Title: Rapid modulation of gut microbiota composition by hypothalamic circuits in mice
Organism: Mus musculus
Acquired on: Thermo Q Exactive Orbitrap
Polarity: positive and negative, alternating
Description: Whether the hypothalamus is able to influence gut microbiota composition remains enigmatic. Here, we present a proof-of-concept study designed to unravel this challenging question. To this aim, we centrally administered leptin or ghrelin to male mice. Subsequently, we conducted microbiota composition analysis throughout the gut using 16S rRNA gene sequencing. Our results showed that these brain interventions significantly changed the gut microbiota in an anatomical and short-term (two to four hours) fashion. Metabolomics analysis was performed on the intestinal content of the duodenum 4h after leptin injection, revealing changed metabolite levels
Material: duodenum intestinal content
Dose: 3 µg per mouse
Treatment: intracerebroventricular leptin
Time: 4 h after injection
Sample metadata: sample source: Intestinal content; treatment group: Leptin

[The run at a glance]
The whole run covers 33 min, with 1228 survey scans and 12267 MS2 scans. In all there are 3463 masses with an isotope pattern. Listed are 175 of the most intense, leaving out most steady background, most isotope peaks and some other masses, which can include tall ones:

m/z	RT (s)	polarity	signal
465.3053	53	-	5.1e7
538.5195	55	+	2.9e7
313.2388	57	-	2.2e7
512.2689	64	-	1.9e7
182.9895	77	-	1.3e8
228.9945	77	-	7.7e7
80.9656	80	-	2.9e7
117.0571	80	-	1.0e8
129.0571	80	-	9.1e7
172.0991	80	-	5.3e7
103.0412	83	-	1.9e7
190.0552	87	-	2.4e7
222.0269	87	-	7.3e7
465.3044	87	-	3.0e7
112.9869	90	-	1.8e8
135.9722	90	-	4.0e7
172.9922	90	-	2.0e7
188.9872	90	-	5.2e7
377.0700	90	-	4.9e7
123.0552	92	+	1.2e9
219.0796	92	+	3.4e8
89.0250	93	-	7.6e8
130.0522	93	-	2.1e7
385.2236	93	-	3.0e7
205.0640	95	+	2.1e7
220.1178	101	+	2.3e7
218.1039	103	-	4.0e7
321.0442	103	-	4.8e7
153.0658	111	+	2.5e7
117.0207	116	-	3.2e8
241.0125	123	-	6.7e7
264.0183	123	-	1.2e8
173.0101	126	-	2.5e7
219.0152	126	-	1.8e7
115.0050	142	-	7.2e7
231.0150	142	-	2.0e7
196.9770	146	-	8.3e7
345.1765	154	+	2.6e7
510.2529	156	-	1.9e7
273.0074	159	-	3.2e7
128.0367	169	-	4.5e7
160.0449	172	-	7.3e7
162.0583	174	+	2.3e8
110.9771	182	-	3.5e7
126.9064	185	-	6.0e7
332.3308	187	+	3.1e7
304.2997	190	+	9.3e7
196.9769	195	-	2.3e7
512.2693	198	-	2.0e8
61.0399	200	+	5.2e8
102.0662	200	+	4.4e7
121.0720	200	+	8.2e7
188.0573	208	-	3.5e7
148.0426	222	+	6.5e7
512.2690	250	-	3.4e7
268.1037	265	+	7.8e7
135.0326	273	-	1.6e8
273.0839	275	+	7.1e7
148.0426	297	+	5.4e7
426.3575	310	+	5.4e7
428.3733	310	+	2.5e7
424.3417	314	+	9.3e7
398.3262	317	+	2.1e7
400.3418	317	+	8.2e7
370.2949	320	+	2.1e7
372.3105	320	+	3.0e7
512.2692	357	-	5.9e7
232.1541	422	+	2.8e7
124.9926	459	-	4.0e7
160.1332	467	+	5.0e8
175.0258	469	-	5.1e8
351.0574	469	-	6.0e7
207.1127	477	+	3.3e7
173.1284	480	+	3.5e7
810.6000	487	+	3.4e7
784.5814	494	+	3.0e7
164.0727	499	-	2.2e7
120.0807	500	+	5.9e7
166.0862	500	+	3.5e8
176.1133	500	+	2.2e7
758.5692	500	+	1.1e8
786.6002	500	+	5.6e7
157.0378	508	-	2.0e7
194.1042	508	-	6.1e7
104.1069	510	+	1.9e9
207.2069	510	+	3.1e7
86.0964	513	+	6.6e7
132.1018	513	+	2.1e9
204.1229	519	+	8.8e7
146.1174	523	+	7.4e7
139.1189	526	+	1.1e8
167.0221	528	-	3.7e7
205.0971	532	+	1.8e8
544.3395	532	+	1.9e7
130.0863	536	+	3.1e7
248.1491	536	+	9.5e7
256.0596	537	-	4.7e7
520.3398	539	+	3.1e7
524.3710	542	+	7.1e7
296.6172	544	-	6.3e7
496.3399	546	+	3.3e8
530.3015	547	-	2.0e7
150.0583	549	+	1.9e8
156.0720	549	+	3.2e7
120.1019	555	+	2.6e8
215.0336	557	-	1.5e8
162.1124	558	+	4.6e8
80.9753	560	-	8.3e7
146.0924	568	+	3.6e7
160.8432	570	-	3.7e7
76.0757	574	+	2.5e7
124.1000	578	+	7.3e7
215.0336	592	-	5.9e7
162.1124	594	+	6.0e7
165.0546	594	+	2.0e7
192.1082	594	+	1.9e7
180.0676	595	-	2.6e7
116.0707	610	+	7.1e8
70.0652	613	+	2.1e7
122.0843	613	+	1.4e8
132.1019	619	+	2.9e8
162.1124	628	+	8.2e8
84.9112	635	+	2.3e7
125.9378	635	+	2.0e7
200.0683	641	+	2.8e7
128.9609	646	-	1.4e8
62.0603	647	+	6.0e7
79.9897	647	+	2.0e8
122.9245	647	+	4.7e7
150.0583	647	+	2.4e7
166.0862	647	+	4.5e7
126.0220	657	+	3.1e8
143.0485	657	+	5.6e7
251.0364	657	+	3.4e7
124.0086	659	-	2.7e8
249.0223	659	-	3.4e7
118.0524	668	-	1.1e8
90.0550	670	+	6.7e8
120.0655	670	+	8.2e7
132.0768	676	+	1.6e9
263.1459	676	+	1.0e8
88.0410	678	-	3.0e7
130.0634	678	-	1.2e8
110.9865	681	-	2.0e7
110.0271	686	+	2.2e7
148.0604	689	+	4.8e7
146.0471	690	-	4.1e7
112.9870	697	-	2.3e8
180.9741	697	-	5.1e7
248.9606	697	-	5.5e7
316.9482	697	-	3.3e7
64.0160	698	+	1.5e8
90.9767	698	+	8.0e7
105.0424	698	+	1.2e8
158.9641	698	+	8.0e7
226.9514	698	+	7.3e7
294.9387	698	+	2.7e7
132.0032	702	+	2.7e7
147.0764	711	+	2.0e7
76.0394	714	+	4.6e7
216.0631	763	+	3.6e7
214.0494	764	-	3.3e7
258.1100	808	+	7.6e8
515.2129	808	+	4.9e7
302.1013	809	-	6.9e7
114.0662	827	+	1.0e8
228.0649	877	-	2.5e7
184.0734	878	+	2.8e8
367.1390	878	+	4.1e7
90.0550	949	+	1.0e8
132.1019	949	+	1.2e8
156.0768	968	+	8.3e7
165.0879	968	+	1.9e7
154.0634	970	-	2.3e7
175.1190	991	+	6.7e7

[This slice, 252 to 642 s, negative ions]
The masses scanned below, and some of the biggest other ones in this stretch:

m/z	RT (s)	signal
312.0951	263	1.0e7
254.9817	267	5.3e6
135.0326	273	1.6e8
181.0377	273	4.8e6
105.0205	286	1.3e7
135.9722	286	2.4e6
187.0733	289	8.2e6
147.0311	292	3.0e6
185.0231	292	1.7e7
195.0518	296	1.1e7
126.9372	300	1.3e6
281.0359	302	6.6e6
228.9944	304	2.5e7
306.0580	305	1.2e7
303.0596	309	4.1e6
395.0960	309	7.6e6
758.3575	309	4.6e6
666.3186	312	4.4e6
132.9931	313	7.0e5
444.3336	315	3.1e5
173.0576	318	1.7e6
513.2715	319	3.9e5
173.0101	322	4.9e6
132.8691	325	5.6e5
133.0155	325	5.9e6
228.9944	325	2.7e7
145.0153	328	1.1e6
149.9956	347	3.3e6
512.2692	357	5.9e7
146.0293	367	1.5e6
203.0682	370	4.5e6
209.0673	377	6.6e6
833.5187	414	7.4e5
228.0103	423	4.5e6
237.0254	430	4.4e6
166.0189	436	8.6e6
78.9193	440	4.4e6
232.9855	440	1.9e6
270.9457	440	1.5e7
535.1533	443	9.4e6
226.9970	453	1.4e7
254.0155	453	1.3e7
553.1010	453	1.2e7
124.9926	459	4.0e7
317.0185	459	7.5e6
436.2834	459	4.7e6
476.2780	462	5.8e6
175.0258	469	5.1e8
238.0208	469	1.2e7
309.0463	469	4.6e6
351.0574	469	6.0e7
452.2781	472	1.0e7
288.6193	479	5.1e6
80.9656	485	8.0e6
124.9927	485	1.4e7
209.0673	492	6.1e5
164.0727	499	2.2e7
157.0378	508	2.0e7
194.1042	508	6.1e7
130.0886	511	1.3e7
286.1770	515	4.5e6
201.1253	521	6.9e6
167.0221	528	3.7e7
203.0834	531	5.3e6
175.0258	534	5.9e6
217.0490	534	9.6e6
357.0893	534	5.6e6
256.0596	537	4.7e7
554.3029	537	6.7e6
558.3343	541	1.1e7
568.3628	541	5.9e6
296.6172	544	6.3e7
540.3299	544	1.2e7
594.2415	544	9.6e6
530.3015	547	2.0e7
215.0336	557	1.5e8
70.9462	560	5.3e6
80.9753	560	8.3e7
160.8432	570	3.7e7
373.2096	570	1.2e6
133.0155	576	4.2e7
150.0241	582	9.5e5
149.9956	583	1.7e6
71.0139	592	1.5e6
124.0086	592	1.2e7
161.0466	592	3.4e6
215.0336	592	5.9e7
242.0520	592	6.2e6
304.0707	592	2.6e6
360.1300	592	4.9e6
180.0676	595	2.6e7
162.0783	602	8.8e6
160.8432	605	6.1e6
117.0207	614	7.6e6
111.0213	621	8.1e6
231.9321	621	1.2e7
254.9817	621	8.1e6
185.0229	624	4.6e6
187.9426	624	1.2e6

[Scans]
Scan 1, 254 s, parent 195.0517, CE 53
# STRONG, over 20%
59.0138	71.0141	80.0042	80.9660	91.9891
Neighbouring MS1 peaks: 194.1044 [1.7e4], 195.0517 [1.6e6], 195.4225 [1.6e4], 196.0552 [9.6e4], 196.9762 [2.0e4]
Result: Small ions: 71.0141 C3H3O2-, 59.0138 C2H3O2-.

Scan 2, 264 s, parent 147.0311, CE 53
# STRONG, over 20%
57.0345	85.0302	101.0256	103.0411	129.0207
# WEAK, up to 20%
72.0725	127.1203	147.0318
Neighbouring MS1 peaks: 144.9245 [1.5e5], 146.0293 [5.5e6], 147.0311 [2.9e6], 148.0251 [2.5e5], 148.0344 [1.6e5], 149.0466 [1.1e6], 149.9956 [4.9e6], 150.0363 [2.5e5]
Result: Precursor loses H2O to 129.0207, CO2 to 103.0411, CH2O2 to 101.0256. Small ions: 57.0345 C3H5O-.

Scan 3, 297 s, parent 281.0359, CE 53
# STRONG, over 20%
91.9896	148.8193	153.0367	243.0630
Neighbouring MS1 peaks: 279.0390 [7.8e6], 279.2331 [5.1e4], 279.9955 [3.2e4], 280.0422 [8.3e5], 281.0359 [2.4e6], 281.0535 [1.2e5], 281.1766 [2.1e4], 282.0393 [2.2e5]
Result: Ion formula probably C9H12ClN2O6-. The selected precursor is its M+2 isotope peak.

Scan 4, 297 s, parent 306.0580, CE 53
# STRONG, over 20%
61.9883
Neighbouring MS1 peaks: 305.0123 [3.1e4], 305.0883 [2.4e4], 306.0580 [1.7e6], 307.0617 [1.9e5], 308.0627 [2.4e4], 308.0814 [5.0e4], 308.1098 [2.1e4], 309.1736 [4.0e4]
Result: Formula candidates: C15H10F2NO4- 0.20.

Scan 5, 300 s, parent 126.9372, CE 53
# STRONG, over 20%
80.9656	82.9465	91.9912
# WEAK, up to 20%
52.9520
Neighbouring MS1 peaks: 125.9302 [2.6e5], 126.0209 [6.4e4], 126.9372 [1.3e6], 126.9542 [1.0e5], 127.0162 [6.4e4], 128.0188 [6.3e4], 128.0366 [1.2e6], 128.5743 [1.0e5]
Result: Reads as inorganic or metal-containing ion.

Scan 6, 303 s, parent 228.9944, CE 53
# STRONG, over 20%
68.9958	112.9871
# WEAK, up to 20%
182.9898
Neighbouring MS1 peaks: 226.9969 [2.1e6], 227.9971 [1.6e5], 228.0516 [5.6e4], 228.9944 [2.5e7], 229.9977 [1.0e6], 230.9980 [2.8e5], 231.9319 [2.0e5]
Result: Assigned product ions: 182.9898 C3HF6O2-, 68.9958 CF3-. Ion formula probably C4H3F6O4-.

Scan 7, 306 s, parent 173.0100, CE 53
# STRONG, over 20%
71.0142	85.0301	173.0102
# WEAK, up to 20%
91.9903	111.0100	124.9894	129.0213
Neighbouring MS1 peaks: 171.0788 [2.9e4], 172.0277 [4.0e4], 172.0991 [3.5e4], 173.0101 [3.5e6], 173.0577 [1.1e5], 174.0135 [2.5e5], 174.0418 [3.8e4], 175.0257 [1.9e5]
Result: Precursor loses CO2 to 129.0213. Small ions: 85.0301 C4H5O2-, 71.0142 C3H3O2-.

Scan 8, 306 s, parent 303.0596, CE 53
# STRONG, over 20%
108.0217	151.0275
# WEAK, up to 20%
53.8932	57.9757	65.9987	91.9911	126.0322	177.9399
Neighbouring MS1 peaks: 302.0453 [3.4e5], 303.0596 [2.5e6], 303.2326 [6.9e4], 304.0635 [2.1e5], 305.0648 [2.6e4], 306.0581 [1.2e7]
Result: The ion at 151.0275 would be the monomer if this is a proton-bound dimer. Formula candidates: C7H16N2O9P- 0.51.

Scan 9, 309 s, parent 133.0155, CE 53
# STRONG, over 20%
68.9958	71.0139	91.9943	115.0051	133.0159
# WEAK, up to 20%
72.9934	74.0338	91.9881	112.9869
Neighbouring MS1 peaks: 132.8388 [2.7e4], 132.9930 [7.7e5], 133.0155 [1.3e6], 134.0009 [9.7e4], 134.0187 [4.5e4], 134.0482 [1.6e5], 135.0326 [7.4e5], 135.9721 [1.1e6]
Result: Ion formula probably C5HN4O-. This scan alone may not settle the call. Some main peaks are unassigned, so the spectrum may be mixed.

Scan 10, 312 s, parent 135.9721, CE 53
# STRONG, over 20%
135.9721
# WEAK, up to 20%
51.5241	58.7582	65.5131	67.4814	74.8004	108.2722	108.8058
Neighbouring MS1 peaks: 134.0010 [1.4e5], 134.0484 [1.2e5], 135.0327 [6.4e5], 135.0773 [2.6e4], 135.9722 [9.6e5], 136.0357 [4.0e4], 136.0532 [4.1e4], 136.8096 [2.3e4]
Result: Reads as inorganic or metal-containing ion. This scan alone may not settle the call.

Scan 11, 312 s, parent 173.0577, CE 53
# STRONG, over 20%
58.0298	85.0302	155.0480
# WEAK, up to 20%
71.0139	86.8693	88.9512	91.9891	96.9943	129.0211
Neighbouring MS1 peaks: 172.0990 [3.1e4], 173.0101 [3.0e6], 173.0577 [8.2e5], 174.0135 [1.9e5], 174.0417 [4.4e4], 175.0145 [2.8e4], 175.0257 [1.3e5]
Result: Assigned product ions: 85.0302 C4H5O2-, 71.0139 C3H3O2-, 58.0298 C2H4NO-. Ion formula probably C6H9N2O4-. The spectrum may be mixed.

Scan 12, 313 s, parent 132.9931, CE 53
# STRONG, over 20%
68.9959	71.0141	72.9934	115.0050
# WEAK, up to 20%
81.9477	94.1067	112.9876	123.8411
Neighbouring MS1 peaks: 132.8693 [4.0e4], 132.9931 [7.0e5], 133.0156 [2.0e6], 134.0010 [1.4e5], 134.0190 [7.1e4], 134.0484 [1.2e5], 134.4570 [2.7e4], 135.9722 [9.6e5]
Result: Small ions: 71.0141 C3H3O2-. The spectrum may be mixed.

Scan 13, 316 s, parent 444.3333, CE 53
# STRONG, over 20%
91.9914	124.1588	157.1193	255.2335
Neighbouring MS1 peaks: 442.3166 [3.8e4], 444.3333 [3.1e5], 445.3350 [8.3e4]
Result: Ion formula probably C24H46NO6-.

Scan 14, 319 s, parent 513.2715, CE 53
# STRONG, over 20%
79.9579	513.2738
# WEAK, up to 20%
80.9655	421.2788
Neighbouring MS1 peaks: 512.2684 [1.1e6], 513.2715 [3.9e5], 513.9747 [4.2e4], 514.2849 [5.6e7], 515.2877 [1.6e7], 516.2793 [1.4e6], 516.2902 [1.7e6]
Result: Likely formula C26H43NO7S ([M-H]-, ion C26H42NO7S-). The selected precursor is its M+1 isotope peak.

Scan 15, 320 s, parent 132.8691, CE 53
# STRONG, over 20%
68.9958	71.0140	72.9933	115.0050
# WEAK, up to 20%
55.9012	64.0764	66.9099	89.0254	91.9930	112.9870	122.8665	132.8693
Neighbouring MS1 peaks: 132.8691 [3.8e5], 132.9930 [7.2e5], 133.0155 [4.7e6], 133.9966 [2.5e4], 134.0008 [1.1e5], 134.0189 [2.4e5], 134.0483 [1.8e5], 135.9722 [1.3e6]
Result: Unassigned. The spectrum may be mixed.

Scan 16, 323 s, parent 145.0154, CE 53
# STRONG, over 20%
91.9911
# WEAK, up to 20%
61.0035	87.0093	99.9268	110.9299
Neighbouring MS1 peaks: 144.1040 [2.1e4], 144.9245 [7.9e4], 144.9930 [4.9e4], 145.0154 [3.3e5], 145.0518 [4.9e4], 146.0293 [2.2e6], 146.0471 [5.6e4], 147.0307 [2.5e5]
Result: Reads as inorganic or metal-containing ion. This scan alone may not settle the call.

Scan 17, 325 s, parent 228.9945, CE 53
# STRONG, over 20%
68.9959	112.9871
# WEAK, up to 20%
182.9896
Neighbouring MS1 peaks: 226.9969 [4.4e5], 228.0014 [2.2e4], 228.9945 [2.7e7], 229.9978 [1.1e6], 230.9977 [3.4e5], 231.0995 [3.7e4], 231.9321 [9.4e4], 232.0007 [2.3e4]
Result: Peaks explained: 182.9896 C3HF6O2-, 68.9959 CF3-. Ion formula probably C4H3F6O4-.

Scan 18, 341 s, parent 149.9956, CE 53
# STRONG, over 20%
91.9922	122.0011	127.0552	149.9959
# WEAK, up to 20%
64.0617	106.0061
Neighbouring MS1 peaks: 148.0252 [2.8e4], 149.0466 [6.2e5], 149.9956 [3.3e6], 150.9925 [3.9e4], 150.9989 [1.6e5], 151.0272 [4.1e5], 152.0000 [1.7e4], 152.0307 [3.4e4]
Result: Precursor loses CO to 122.0011, CO2 to 106.0061.

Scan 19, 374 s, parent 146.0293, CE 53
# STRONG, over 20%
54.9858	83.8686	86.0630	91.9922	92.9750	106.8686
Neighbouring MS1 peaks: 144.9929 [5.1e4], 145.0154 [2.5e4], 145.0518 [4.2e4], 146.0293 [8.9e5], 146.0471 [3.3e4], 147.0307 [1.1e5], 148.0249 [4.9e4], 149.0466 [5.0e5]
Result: Reads as inorganic or metal-containing ion.

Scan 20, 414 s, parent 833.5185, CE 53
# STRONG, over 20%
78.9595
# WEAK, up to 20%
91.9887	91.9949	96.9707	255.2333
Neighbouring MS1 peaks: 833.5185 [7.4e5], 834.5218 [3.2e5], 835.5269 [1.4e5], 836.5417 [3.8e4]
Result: Ion formula probably C43H78O13P-. The call may need more than this one scan.

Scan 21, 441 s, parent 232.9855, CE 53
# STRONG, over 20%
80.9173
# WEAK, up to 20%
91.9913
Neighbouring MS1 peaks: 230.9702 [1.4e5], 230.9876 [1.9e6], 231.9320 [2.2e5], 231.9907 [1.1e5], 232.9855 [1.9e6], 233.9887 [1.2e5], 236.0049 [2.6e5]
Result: Reads as inorganic or metal-containing ion.

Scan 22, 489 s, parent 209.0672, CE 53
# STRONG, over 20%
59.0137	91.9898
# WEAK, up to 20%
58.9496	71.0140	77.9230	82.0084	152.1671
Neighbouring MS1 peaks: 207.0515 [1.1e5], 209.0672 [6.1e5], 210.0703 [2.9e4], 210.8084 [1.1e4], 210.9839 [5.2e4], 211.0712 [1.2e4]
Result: Small ions: 71.0140 C3H3O2-, 59.0137 C2H3O2-.

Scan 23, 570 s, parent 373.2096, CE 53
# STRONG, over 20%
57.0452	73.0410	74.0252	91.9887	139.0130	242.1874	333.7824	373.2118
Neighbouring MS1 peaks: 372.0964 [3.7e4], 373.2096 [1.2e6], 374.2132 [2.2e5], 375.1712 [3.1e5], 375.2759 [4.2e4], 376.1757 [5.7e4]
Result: Likely formula C16H30N4O6 ([M-H]-, ion C16H29N4O6-). This scan alone may not settle the call.
Structure candidates for C16H30N4O6 [M-H]-, most likely first: CC(C)CC(NC(=O)CN)C(=O)NC(C(=O)NC(CO)C(=O)O)C(C)C (in silico) 0.06; CCC(C)C(NC(=O)CN)C(=O)NC(C(=O)NC(CO)C(=O)O)C(C)C (in silico) 0.05; something else 0.89

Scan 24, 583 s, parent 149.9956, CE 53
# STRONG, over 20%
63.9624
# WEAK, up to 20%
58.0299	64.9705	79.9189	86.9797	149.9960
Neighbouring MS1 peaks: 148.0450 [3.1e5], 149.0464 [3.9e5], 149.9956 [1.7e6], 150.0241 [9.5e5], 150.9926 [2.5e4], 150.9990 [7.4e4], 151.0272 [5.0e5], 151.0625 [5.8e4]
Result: Reads as inorganic or metal-containing ion.

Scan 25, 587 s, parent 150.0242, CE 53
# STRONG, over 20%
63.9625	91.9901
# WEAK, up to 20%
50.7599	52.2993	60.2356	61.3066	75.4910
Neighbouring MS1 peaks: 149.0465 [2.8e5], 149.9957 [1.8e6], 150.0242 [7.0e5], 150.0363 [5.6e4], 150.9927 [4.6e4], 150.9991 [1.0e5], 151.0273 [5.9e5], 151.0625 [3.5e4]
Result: Reads as inorganic or metal-containing ion. This scan alone may not settle the call. The spectrum may be mixed.

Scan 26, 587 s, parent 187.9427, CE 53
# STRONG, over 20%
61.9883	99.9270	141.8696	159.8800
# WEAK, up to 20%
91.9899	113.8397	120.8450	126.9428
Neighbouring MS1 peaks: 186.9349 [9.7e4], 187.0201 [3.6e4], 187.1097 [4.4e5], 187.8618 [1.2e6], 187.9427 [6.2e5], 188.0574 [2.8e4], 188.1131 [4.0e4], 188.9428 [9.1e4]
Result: Reads as inorganic or metal-containing ion. The spectrum may be mixed.

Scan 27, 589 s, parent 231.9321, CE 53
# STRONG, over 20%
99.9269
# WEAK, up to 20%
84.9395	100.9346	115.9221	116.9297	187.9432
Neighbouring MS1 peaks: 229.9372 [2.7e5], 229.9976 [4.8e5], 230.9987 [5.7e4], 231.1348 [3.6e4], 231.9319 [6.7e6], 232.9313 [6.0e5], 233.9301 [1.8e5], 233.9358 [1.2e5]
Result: Reads as inorganic or metal-containing ion.

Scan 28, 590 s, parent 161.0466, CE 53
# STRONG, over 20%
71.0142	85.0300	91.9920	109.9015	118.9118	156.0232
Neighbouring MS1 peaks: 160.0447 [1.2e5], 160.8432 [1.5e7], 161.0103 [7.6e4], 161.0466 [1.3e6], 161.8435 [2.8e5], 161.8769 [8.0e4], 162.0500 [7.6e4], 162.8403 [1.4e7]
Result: Ion formula probably C7H5N4O-. Another ion of the same compound would help confirm this. The spectrum may be mixed.

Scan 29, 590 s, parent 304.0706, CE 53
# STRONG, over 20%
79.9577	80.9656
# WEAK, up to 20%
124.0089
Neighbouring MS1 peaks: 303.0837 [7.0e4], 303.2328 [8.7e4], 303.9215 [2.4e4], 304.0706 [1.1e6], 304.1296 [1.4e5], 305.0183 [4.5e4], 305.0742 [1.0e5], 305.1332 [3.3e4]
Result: Probably not a sample metabolite as such: calcium adduct ion, CaC10H18NO7-.

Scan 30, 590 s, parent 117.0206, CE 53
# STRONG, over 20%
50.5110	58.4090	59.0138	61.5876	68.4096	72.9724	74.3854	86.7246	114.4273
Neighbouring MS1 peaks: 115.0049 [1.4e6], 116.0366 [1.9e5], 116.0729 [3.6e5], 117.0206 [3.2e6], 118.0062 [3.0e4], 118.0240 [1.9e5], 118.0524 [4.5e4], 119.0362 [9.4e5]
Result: Ion formula probably C5HN4-. Another ion of the same compound would help confirm this. Some main peaks are unassigned, so the spectrum may be mixed.

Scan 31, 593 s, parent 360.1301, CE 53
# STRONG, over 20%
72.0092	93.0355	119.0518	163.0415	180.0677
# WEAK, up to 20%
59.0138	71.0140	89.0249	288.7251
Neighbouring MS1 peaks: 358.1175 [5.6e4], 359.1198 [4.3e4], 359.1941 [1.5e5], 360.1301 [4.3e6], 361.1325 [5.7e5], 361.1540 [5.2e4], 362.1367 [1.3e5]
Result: Precursor loses C6H12O6 to 180.0677. Small ions: 89.0249 C3H5O3-, 72.0092 C2H2NO2-, 71.0140 C3H3O2-, 59.0138 C2H3O2-.

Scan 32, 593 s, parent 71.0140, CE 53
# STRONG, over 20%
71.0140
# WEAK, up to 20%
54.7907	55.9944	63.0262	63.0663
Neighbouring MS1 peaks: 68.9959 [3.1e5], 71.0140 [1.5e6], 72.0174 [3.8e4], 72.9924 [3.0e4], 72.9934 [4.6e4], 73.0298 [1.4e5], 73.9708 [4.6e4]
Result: Ion formula probably C3H3O2-. This scan alone may not settle the call.

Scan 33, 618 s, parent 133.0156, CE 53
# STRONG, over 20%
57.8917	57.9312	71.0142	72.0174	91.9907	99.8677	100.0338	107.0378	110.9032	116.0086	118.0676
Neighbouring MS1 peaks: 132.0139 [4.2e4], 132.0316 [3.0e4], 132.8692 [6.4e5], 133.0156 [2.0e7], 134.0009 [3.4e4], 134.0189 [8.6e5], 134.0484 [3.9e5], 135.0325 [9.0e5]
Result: Ion formula probably C5HN4O-. This scan alone may not settle the call. Some main peaks are unassigned, so the spectrum may be mixed.

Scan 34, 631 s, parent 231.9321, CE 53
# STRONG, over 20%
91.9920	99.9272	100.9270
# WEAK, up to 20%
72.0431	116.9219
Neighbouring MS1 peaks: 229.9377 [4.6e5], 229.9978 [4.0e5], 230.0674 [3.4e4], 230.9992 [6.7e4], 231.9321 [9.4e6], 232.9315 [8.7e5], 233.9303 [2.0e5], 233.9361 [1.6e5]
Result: Reads as inorganic or metal-containing ion.

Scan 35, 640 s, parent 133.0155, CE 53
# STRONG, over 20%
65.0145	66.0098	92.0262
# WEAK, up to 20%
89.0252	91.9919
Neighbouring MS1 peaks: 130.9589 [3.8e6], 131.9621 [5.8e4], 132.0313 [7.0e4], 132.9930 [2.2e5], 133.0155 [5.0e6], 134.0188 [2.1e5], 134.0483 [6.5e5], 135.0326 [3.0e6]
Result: Ion formula probably C5HN4O-. Some main peaks are unassigned, so the spectrum may be mixed.

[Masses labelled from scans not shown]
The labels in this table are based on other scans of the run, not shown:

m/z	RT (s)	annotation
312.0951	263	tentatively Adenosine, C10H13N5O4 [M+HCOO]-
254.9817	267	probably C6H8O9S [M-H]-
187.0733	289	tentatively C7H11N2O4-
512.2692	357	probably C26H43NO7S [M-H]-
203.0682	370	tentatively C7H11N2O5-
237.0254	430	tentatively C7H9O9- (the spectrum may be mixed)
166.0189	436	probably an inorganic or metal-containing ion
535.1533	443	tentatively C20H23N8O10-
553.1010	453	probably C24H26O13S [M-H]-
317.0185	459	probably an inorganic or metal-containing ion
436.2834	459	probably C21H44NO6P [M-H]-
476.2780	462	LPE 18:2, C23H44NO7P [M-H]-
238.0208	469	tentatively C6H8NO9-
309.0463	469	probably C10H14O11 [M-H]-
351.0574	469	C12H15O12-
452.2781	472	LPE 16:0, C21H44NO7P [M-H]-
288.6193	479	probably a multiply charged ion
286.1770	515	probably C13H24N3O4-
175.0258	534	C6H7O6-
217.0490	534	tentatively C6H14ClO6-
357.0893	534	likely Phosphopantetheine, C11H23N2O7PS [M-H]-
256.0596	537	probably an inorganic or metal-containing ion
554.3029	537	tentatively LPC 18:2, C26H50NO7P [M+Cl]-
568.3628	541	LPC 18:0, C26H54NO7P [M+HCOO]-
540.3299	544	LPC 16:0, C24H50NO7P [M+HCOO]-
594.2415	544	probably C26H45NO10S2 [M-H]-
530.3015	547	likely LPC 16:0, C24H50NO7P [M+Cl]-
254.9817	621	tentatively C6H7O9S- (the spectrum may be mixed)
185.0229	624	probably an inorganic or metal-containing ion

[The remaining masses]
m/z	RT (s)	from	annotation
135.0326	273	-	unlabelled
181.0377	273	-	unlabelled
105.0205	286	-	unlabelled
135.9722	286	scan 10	probably an inorganic or metal-containing ion
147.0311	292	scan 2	unlabelled
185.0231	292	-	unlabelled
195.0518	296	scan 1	unlabelled
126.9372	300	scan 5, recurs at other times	probably an inorganic or metal-containing ion (perhaps background, or a peak's tail)
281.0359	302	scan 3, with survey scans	probably an isotope peak of 279.0390
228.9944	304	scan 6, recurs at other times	tentatively C4H3F6O4- (perhaps background, or a peak's tail)
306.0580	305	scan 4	unlabelled
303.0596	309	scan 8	unlabelled
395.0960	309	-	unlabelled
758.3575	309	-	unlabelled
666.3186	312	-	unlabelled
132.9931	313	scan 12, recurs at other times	unlabelled (perhaps background, or a peak's tail)
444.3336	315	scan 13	tentatively C24H46NO6-
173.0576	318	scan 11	tentatively C6H9N2O4- (the spectrum may be mixed)
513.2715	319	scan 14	perhaps an isotope peak of C26H42NO7S-
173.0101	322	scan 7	unlabelled
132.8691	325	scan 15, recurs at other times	unlabelled (perhaps background, or a peak's tail)
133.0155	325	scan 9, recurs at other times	tentatively C5HN4O- (the spectrum may be mixed) (perhaps background, or a peak's tail)
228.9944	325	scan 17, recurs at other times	tentatively C4H3F6O4- (perhaps background, or a peak's tail)
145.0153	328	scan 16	probably an inorganic or metal-containing ion
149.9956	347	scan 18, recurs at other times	unlabelled (perhaps background, or a peak's tail)
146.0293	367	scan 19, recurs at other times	probably an inorganic or metal-containing ion (perhaps background, or a peak's tail)
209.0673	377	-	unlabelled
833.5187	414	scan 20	tentatively C43H78O13P-
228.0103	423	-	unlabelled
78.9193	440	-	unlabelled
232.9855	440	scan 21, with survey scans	probably an isotope peak of 230.9876
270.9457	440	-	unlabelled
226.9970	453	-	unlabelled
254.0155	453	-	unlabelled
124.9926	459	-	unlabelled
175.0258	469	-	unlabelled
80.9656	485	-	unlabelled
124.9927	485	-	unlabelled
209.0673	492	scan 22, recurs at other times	unlabelled (perhaps background, or a peak's tail)
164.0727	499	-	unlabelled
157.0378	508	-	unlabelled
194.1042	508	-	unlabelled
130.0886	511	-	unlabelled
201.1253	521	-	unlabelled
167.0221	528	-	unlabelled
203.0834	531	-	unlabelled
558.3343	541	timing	probably [M+Cl]- of the molecule that gives 568.3628 (LPC 18:0)
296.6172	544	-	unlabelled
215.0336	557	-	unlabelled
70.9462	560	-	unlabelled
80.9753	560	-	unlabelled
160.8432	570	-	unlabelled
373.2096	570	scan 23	probably C16H30N4O6 [M-H]-
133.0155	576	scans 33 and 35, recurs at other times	tentatively C5HN4O- (the spectrum may be mixed) (perhaps background, or a peak's tail)
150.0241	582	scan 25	probably an inorganic or metal-containing ion
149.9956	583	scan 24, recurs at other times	probably an inorganic or metal-containing ion (perhaps background, or a peak's tail)
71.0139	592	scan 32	tentatively C3H3O2-
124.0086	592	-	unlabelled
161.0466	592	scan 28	tentatively C7H5N4O- (the spectrum may be mixed)
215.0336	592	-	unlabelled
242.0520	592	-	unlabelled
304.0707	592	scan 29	probably a calcium adduct ion
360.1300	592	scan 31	unlabelled
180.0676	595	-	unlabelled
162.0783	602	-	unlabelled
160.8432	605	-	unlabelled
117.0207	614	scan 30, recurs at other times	tentatively C5HN4- (the spectrum may be mixed) (perhaps background, or a peak's tail)
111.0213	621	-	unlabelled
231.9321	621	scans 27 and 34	probably an inorganic or metal-containing ion
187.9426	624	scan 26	probably an inorganic or metal-containing ion

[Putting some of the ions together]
- At 541 s, 2 masses probably come from one molecule, LPC 18:0 (C26H54NO7P): 568.3628 [M+HCOO]- and 558.3343 [M+Cl]-.